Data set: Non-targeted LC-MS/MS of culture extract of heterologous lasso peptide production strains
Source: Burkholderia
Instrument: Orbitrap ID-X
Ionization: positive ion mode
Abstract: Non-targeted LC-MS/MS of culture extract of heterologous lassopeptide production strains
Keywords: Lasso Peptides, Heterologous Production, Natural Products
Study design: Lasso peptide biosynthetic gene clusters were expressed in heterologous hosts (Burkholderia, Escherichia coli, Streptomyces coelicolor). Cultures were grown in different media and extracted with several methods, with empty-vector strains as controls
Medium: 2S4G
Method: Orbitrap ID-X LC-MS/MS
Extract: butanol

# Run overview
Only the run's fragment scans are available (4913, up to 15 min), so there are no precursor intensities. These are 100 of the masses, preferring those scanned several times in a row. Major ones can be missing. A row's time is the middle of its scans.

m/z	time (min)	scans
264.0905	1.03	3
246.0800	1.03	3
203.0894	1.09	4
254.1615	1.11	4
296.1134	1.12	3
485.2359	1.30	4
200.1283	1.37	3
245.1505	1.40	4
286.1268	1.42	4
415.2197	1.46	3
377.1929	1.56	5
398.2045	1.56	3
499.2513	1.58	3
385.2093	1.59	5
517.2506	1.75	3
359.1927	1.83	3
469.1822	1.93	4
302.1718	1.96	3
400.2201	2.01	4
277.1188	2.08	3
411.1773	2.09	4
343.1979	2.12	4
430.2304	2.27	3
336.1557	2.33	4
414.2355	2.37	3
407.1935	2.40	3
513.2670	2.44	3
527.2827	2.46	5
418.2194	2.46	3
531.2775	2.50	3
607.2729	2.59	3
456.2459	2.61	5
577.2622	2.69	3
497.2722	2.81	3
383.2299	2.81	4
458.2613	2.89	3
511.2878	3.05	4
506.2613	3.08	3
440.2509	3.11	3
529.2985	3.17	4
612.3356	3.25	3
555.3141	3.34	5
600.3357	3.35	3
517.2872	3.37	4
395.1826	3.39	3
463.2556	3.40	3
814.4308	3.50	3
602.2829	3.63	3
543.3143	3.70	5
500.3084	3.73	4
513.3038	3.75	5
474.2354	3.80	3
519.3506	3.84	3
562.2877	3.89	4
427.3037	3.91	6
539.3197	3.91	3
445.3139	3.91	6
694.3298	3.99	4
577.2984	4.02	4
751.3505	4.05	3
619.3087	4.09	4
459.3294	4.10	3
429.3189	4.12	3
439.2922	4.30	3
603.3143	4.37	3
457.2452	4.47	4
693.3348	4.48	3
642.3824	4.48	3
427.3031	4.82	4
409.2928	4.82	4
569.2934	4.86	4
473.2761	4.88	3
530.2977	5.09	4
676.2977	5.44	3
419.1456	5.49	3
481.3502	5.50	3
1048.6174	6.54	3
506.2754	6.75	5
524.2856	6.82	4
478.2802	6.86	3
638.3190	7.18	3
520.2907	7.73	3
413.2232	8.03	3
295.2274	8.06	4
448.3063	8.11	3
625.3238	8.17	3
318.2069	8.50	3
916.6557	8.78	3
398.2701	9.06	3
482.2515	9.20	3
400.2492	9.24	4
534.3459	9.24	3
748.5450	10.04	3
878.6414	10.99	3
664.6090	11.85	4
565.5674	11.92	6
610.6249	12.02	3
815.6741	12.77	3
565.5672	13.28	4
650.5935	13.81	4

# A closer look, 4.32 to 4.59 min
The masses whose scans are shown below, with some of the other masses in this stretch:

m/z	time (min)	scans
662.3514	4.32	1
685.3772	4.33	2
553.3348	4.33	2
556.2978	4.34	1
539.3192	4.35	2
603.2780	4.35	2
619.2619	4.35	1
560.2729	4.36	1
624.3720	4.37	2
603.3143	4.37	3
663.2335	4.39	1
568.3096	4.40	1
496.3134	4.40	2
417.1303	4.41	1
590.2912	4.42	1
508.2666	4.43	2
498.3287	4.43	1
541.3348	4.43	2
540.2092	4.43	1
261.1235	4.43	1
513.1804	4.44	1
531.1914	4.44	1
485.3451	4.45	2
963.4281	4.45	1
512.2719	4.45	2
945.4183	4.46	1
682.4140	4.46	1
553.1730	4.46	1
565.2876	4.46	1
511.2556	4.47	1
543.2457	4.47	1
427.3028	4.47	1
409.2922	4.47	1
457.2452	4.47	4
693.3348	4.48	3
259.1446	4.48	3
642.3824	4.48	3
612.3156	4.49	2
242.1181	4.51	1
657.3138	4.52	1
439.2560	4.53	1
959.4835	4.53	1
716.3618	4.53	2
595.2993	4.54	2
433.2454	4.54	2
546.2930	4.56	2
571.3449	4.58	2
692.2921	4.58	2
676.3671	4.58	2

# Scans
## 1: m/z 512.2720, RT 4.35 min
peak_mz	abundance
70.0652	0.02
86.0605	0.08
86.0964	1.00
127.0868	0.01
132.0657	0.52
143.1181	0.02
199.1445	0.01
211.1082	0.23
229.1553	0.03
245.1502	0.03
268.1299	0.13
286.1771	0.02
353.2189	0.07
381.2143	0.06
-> Likely formula C23H37N5O8 ([M+H]+, ion C23H38N5O8+). Class: Polypeptides.
Peak formulas, by exact mass: 381.2143 = C18H29N4O5+ | 353.2189 = C17H29N4O4+ | 268.1299 = C12H18N3O4+ | 211.1082 = C10H15N2O3+ | 132.0657 = C5H10NO3+ | 86.0964 = C5H12N+ | 86.0605 = C4H8NO+

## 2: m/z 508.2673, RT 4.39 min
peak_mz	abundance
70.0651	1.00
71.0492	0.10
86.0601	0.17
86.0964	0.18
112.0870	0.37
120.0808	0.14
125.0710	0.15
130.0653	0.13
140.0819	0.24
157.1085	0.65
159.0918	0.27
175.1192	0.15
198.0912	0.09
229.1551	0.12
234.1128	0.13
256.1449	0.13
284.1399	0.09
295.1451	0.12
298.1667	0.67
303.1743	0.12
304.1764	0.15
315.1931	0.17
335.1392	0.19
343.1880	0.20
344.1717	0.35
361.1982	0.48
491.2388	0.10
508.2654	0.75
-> Tentatively NC(N)=NCCCC(N)C(=O)NC(Cc1c[nH]c2ccccc12)C(=O)NC(Cc1ccccc1)C(=O)O or a related isomer (C26H33N7O4, [M+H]+). Class: Polypeptides.
Peak formulas, by exact mass: 508.2654 = precursor | 491.2388 = C26H31N6O4+ | 361.1982 = C17H25N6O3+ | 344.1717 = C17H22N5O3+ | 343.1880 = C17H23N6O2+ | 335.1392 = C20H19N2O3+ | 315.1931 = C16H23N6O+ | 304.1764 = C15H22N5O2+ | 298.1667 = C16H20N5O+ | 295.1451 = C18H19N2O2+ | 284.1399 = C16H18N3O2+ | 256.1449 = C15H18N3O+ | 234.1128 = C13H16NO3+ | 229.1551 = C11H21N2O3+ | 198.0912 = C13H12NO+ | 175.1192 = C6H15N4O2+ | 159.0918 = C10H11N2+ | 157.1085 = C6H13N4O+ | 140.0819 = C6H10N3O+ | 130.0653 = C9H8N+ | 125.0710 = C6H9N2O+ | 120.0808 = C8H10N+ | 112.0870 = C5H10N3+ | 86.0964 = C5H12N+ | 86.0601 = C4H8NO+ | 71.0492 = C4H7O+ | 70.0651 = C4H8N+

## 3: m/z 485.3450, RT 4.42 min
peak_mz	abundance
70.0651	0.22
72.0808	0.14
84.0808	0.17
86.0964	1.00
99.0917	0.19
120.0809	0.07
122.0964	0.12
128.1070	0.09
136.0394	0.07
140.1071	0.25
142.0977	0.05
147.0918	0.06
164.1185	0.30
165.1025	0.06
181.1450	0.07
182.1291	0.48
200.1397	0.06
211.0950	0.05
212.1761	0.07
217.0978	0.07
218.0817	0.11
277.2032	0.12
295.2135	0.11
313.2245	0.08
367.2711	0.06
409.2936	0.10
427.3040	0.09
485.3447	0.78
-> Likely formula C23H44N6O5 ([M+H]+, ion C23H45N6O5+). Class: Carboxylic acids and derivatives.
Peak formulas, by exact mass: 485.3447 = precursor | 427.3040 = C20H39N6O4+ | 367.2711 = C19H35N4O3+ | 295.2135 = C15H27N4O2+ | 277.2032 = C15H25N4O+ | 218.0817 = C12H12NO3+ | 217.0978 = C12H13N2O2+ | 212.1761 = C11H22N3O+ | 200.1397 = C9H18N3O2+ | 182.1291 = C9H16N3O+ | 181.1450 = C9H17N4+ | 165.1025 = C9H13N2O+ | 164.1185 = C9H14N3+ | 147.0918 = C9H11N2+ | 142.0977 = C6H12N3O+ | 140.1071 = C8H14NO+ | 136.0394 = C7H6NO2+ | 128.1070 = C7H14NO+ | 122.0964 = C8H12N+ | 120.0809 = C8H10N+ | 99.0917 = C5H11N2+ | 86.0964 = C5H12N+ | 84.0808 = C5H10N+ | 72.0808 = C4H10N+ | 70.0651 = C4H8N+

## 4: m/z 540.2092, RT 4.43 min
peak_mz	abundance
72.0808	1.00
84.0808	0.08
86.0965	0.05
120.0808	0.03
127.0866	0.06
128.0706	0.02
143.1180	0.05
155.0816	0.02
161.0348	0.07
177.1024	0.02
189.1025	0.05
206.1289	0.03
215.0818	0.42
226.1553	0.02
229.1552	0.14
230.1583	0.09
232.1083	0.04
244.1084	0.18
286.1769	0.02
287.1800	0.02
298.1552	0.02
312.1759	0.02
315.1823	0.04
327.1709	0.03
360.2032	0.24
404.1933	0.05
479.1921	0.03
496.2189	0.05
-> Formula candidates: C26H30N5O8+ 0.16. By mass alone: 127.0866 C6H11N2O+, 86.0965 C5H12N+, 84.0808 C5H10N+, 72.0808 C4H10N+.

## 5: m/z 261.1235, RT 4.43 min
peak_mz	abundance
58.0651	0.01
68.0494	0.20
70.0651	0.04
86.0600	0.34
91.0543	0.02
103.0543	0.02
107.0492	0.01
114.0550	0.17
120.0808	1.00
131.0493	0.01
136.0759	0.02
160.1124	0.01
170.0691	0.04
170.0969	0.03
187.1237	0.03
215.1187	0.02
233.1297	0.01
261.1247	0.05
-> Level 3: C14H16N2O3 | [M+H]+ | cyclo(Phe-4-Hyp) or isomer | O=C1NC(Cc2ccccc2)C(=O)N2CC(O)CC12 The spectrum does not separate it from cyclo(-L-Phe-D-6-Hyp) (O=C1C(Cc2ccccc2)NC(=O)C2(O)CCCN12). Belongs to Organic acids and derivatives > Carboxylic acids and derivatives.
Peak formulas, by exact mass: 261.1247 = precursor | 215.1187 = C13H15N2O+ | 187.1237 = C12H15N2+ | 160.1124 = C11H14N+ | 131.0493 = C9H7O+ | 120.0808 = C8H10N+ | 114.0550 = C5H8NO2+ | 103.0543 = C8H7+ | 91.0543 = C7H7+ | 86.0600 = C4H8NO+ | 70.0651 = C4H8N+ | 68.0494 = C4H6N+ | 58.0651 = C3H8N+

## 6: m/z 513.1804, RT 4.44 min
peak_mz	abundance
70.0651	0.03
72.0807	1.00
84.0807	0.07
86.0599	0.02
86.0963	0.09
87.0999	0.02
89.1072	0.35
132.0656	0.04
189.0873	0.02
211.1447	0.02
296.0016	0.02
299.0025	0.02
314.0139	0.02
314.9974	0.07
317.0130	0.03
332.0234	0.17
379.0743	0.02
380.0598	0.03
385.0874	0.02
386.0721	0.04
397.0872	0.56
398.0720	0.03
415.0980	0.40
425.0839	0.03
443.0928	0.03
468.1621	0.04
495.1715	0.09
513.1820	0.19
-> By mass alone: 89.1072 C4H13N2+, 86.0963 C5H12N+, 84.0807 C5H10N+, 72.0807 C4H10N+.

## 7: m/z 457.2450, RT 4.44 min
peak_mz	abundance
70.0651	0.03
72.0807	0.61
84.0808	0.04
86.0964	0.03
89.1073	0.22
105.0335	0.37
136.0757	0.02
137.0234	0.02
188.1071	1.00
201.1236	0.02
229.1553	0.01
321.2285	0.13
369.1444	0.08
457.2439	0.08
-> Likely formula C24H32N4O5 ([M+H]+, ion C24H33N4O5+). Class: Benzene and substituted derivatives.
Candidates for C24H32N4O5 [M+H]+, with the chance of each: NCCCCNC(=O)C(CCCCNC(=O)c1ccccc1)NC(=O)c1cccc(O)c1O (in silico) (0.16) | other (0.84)
Peak formulas, by exact mass: 457.2439 = precursor | 369.1444 = C20H21N2O5+ | 321.2285 = C17H29N4O2+ | 188.1071 = C12H14NO+ | 105.0335 = C7H5O+ | 89.1073 = C4H13N2+ | 84.0808 = C5H10N+ | 72.0807 = C4H10N+

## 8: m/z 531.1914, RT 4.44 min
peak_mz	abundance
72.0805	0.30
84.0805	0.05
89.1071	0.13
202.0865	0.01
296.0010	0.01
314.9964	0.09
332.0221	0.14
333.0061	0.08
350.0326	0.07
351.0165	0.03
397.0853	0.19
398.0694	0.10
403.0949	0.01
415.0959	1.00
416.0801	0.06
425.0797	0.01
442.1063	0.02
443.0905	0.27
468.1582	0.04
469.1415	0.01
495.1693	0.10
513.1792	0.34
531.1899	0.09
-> Formula candidates: C23H25F2N8O5+ 0.70; C25H31N4O7S+ 0.24. If right, neutral C23H24F2N8O5, [M+H]+. Under C23H25F2N8O5+: fragment formulas: 513.1792 C23H23F2N8O4+, 495.1693 C23H21F2N8O3+, 468.1582 C22H20F2N7O3+, 443.0905 C19H13F2N6O5+, 416.0801 C18H12F2N5O5+, 415.0959 C18H13F2N6O4+, 398.0694 C18H10F2N5O4+, 397.0853 C18H11F2N6O3+, 350.0326 C13H6F2N5O5+, 89.1071 C4H13N2+, 84.0805 C5H10N+, 72.0805 C4H10N+. Neutral losses: H2O to 513.1792.

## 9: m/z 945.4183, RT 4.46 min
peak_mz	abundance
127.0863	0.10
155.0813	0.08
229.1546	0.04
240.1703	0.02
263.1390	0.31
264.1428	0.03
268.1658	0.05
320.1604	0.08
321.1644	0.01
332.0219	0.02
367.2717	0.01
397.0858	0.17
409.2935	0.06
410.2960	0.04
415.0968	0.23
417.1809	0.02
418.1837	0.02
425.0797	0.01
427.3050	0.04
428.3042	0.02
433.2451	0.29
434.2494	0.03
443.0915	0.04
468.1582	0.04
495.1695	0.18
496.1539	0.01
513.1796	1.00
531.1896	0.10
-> By mass alone: 155.0813 C7H11N2O2+, 127.0863 C6H11N2O+.

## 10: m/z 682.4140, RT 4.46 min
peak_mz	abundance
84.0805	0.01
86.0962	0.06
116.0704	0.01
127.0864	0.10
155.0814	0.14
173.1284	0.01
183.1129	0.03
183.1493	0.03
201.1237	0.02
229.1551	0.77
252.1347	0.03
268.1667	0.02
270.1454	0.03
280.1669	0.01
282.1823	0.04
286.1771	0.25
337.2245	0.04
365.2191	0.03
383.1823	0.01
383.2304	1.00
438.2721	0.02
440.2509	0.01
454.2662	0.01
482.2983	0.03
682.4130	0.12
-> Tentative composition C32H56N7O9+. Another ion of the same compound would help confirm this.
Peak formulas, by exact mass: 682.4130 = precursor | 229.1551 = C11H21N2O3+ | 155.0814 = C7H11N2O2+ | 127.0864 = C6H11N2O+ | 86.0962 = C5H12N+

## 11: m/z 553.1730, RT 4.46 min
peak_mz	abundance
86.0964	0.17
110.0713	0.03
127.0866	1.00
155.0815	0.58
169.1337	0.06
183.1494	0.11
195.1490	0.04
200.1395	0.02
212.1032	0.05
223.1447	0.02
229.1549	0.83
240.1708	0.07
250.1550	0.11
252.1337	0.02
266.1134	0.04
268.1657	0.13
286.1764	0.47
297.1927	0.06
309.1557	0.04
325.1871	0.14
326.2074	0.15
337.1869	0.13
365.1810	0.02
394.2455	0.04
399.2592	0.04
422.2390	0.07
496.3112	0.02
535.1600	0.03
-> By mass alone: 169.1337 C9H17N2O+, 155.0815 C7H11N2O2+, 127.0866 C6H11N2O+, 86.0964 C5H12N+.

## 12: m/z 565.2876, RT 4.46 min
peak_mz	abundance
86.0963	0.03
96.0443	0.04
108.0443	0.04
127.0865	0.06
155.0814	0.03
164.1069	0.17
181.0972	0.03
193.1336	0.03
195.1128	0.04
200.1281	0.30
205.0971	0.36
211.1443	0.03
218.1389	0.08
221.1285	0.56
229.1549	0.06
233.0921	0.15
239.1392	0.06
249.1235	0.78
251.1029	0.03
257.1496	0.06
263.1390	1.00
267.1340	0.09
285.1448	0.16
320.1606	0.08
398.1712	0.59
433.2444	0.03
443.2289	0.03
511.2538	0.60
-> Formula candidates: C27H41N4O9+ 0.19. By mass alone: 164.1069 C10H14NO+, 127.0865 C6H11N2O+.

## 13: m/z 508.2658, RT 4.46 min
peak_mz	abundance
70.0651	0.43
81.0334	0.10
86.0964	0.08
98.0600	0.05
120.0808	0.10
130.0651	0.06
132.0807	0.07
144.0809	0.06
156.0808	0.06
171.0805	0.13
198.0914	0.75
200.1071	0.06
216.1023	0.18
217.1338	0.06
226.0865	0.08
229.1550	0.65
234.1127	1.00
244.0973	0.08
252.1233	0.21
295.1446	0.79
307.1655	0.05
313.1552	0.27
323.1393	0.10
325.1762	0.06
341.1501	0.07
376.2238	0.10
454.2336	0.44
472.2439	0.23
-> Likely formula C26H33N7O4 ([M+H]+, ion C26H34N7O4+). A better scan would help confirm this.
Candidates for C26H33N7O4 [M+H]+, with the chance of each: NC(N)=NCCCC(N)C(=O)NC(Cc1c[nH]c2ccccc12)C(=O)NC(Cc1ccccc1)C(=O)O (0.42) | other (0.58)
Peak formulas, by exact mass: 472.2439 = C26H30N7O2+ | 454.2336 = C26H28N7O+ | 341.1501 = C19H21N2O4+ | 325.1762 = C17H21N6O+ | 323.1393 = C19H19N2O3+ | 313.1552 = C18H21N2O3+ | 295.1446 = C18H19N2O2+ | 252.1233 = C13H18NO4+ | 244.0973 = C14H14NO3+ | 234.1127 = C13H16NO3+ | 229.1550 = C11H21N2O3+ | 226.0865 = C14H12NO2+ | 217.1338 = C13H17N2O+ | 216.1023 = C13H14NO2+ | 200.1071 = C13H14NO+ | 198.0914 = C13H12NO+ | 171.0805 = C12H11O+ | 156.0808 = C11H10N+ | 144.0809 = C10H10N+ | 132.0807 = C9H10N+ | 130.0651 = C9H8N+ | 120.0808 = C8H10N+ | 98.0600 = C5H8NO+ | 86.0964 = C5H12N+ | 81.0334 = C5H5O+ | 70.0651 = C4H8N+

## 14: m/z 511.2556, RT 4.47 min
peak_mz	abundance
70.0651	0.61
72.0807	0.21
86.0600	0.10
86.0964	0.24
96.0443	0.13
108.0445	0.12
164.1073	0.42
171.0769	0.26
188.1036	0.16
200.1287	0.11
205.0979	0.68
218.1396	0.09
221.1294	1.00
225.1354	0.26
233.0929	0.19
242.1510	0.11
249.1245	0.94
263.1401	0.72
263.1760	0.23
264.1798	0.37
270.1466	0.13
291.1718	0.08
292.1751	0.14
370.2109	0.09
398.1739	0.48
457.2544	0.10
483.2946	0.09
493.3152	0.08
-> Tentative composition C27H35N4O6+.
Peak formulas, by exact mass: 292.1751 = C13H26NO6+ | 264.1798 = C12H26NO5+ | 263.1760 = C15H23N2O2+ | 263.1401 = C14H19N2O3+ | 249.1245 = C13H17N2O3+ | 233.0929 = C12H13N2O3+ | 225.1354 = C10H17N4O2+ | 221.1294 = C12H17N2O2+ | 218.1396 = C10H20NO4+ | 205.0979 = C11H13N2O2+ | 200.1287 = C10H18NO3+ | 188.1036 = C7H14N3O3+ | 171.0769 = C7H11N2O3+ | 164.1073 = C10H14NO+ | 108.0445 = C6H6NO+ | 96.0443 = C5H6NO+ | 86.0964 = C5H12N+ | 86.0600 = C4H8NO+ | 72.0807 = C4H10N+ | 70.0651 = C4H8N+

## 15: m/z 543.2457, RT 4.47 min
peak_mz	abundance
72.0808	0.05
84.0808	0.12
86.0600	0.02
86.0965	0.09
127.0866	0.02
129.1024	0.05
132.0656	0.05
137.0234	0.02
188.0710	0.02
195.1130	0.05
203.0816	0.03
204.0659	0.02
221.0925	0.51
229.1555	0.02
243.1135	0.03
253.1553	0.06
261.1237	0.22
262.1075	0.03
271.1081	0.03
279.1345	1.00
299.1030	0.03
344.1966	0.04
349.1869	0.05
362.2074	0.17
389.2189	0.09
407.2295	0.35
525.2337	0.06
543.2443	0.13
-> Likely formula C27H34N4O8 ([M+H]+, ion C27H35N4O8+).
Peak formulas, by exact mass: 543.2443 = precursor | 525.2337 = C27H33N4O7+ | 407.2295 = C20H31N4O5+ | 389.2189 = C20H29N4O4+ | 362.2074 = C19H28N3O4+ | 279.1345 = C14H19N2O4+ | 261.1237 = C14H17N2O3+ | 253.1553 = C13H21N2O3+ | 221.0925 = C11H13N2O3+ | 195.1130 = C10H15N2O2+ | 132.0656 = C5H10NO3+ | 129.1024 = C6H13N2O+ | 86.0965 = C5H12N+ | 84.0808 = C5H10N+ | 72.0808 = C4H10N+

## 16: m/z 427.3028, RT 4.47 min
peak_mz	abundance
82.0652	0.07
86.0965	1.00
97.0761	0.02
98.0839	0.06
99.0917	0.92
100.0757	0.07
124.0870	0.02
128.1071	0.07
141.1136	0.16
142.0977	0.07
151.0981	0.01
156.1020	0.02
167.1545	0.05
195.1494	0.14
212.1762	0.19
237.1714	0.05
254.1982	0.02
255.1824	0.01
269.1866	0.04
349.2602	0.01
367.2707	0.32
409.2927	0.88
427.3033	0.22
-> [M+H]+, C20H38N6O4, C(=O)C(CCCN=C(N)N)NC(=O)C(CC(C)C)NC(=O)C(CC(C)C)NC(C)=O, leupeptin [level 2] Regioisomers cannot be ruled out by MS2. Belongs to Organic acids and derivatives / Carboxylic acids and derivatives.
Peak formulas, by exact mass: 427.3033 = precursor | 409.2927 = C20H37N6O3+ | 367.2707 = C19H35N4O3+ | 269.1866 = C14H25N2O3+ | 237.1714 = C12H21N4O+ | 212.1762 = C11H22N3O+ | 195.1494 = C11H19N2O+ | 167.1545 = C10H19N2+ | 156.1020 = C8H14NO2+ | 142.0977 = C6H12N3O+ | 141.1136 = C6H13N4+ | 128.1071 = C7H14NO+ | 100.0757 = C5H10NO+ | 99.0917 = C5H11N2+ | 86.0965 = C5H12N+ | 82.0652 = C5H8N+

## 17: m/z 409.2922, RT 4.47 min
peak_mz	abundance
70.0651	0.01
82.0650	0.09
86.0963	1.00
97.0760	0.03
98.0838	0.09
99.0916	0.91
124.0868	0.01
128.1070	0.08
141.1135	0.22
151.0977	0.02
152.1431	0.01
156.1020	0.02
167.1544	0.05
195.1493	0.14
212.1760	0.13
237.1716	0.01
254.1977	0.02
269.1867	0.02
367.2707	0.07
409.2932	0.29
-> Elutes with scan 16, and the two masses fit one molecule, C20H38N6O4, as [M+H]+ there and [M+H-H2O]+ here. So this ion is probably C20H37N6O3+.
Peak formulas, by exact mass: 409.2932 = precursor | 367.2707 = C19H35N4O3+ | 269.1867 = C14H25N2O3+ | 237.1716 = C12H21N4O+ | 212.1760 = C11H22N3O+ | 195.1493 = C11H19N2O+ | 167.1544 = C10H19N2+ | 156.1020 = C8H14NO2+ | 141.1135 = C6H13N4+ | 128.1070 = C7H14NO+ | 124.0868 = C6H10N3+ | 99.0916 = C5H11N2+ | 86.0963 = C5H12N+ | 82.0650 = C5H8N+

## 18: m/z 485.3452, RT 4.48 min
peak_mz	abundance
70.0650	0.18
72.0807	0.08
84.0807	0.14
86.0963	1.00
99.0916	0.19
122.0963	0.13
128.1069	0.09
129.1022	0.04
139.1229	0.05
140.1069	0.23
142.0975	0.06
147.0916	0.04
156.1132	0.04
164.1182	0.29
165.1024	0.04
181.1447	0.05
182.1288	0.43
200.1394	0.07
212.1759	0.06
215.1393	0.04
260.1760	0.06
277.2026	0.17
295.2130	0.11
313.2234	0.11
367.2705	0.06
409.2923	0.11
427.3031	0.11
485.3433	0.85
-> Likely formula C23H44N6O5 ([M+H]+, ion C23H45N6O5+). Class: Carboxylic acids and derivatives.
Peak formulas, by exact mass: 485.3433 = precursor | 427.3031 = C20H39N6O4+ | 409.2923 = C20H37N6O3+ | 367.2705 = C19H35N4O3+ | 313.2234 = C15H29N4O3+ | 295.2130 = C15H27N4O2+ | 277.2026 = C15H25N4O+ | 260.1760 = C15H22N3O+ | 215.1393 = C10H19N2O3+ | 212.1759 = C11H22N3O+ | 200.1394 = C9H18N3O2+ | 182.1288 = C9H16N3O+ | 181.1447 = C9H17N4+ | 165.1024 = C9H13N2O+ | 164.1182 = C9H14N3+ | 147.0916 = C9H11N2+ | 142.0975 = C6H12N3O+ | 140.1069 = C8H14NO+ | 139.1229 = C8H15N2+ | 128.1069 = C7H14NO+ | 122.0963 = C8H12N+ | 99.0916 = C5H11N2+ | 86.0963 = C5H12N+ | 84.0807 = C5H10N+ | 72.0807 = C4H10N+ | 70.0650 = C4H8N+

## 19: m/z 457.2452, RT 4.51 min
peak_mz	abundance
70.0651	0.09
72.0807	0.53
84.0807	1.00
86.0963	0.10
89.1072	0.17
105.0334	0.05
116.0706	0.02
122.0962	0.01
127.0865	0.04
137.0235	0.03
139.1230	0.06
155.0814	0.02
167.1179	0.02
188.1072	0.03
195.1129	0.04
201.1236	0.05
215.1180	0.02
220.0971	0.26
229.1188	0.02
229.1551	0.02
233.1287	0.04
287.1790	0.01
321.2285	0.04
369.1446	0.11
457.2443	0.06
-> Likely formula C24H32N4O5 ([M+H]+, ion C24H33N4O5+). Class: Benzene and substituted derivatives.
Peak formulas, by exact mass: 457.2443 = precursor | 369.1446 = C20H21N2O5+ | 321.2285 = C17H29N4O2+ | 220.0971 = C12H14NO3+ | 201.1236 = C9H17N2O3+ | 139.1230 = C8H15N2+ | 105.0334 = C7H5O+ | 89.1072 = C4H13N2+ | 86.0963 = C5H12N+ | 84.0807 = C5H10N+ | 72.0807 = C4H10N+ | 70.0651 = C4H8N+

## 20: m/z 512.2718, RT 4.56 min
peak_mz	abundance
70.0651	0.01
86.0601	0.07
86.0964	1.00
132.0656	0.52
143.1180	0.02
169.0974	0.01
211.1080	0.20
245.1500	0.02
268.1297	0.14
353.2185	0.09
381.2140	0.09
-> Likely formula C23H37N5O8 ([M+H]+, ion C23H38N5O8+). Class: Polypeptides.
Peak formulas, by exact mass: 381.2140 = C18H29N4O5+ | 268.1297 = C12H18N3O4+ | 211.1080 = C10H15N2O3+ | 132.0656 = C5H10NO3+ | 86.0964 = C5H12N+ | 86.0601 = C4H8NO+

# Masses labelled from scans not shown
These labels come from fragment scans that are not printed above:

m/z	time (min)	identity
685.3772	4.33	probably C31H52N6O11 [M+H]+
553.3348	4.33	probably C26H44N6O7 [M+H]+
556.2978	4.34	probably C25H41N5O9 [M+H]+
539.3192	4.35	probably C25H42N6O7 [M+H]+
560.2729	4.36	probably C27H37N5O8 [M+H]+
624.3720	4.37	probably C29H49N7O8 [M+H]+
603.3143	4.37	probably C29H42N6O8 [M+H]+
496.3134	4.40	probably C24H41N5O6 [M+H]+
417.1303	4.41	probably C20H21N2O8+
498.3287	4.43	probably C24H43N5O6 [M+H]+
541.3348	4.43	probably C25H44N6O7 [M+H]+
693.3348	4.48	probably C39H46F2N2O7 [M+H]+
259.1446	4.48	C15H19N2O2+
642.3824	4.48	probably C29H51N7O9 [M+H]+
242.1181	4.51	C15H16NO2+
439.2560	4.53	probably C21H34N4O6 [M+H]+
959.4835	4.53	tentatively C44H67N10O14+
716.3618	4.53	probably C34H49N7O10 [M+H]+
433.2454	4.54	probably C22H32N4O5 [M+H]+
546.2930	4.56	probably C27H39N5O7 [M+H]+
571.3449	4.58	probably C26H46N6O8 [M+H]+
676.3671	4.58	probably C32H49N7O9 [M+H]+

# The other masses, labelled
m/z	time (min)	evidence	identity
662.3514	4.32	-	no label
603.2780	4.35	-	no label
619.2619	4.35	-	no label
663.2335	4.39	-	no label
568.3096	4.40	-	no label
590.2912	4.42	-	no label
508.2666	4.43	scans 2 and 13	tentatively NC(N)=NCCCC(N)C(=O)NC(Cc1c[nH]c2ccccc12)C(=O)NC(Cc1ccccc1)C(=O)O or an isomer, C26H33N7O4 [M+H]+
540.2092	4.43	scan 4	no label
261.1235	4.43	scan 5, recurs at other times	tentatively cyclo(Phe-4-Hyp) or an isomer, C14H16N2O3 [M+H]+ (perhaps background, or a peak's tail)
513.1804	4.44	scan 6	no label
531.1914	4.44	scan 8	no label
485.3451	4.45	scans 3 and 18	probably C23H44N6O5 [M+H]+
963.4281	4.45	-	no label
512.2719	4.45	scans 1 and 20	probably C23H37N5O8 [M+H]+
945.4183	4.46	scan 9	no label
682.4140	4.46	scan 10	tentatively C32H56N7O9+
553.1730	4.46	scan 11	no label
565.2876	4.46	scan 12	no label
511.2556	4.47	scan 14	tentatively C27H35N4O6+
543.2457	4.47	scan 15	probably C27H34N4O8 [M+H]+
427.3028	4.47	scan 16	putatively leupeptin or an isomer, C20H38N6O4 [M+H]+
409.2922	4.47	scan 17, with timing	probably [M+H-H2O]+ of the molecule that gives 427.3028 (putatively leupeptin or an isomer)
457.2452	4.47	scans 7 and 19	probably C24H32N4O5 [M+H]+
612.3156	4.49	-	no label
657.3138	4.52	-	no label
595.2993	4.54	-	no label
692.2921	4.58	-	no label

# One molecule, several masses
- At 4.47 min, 2 masses probably come from one molecule, putatively leupeptin or an isomer (C20H38N6O4): 427.3028 [M+H]+ and 409.2922 [M+H-H2O]+.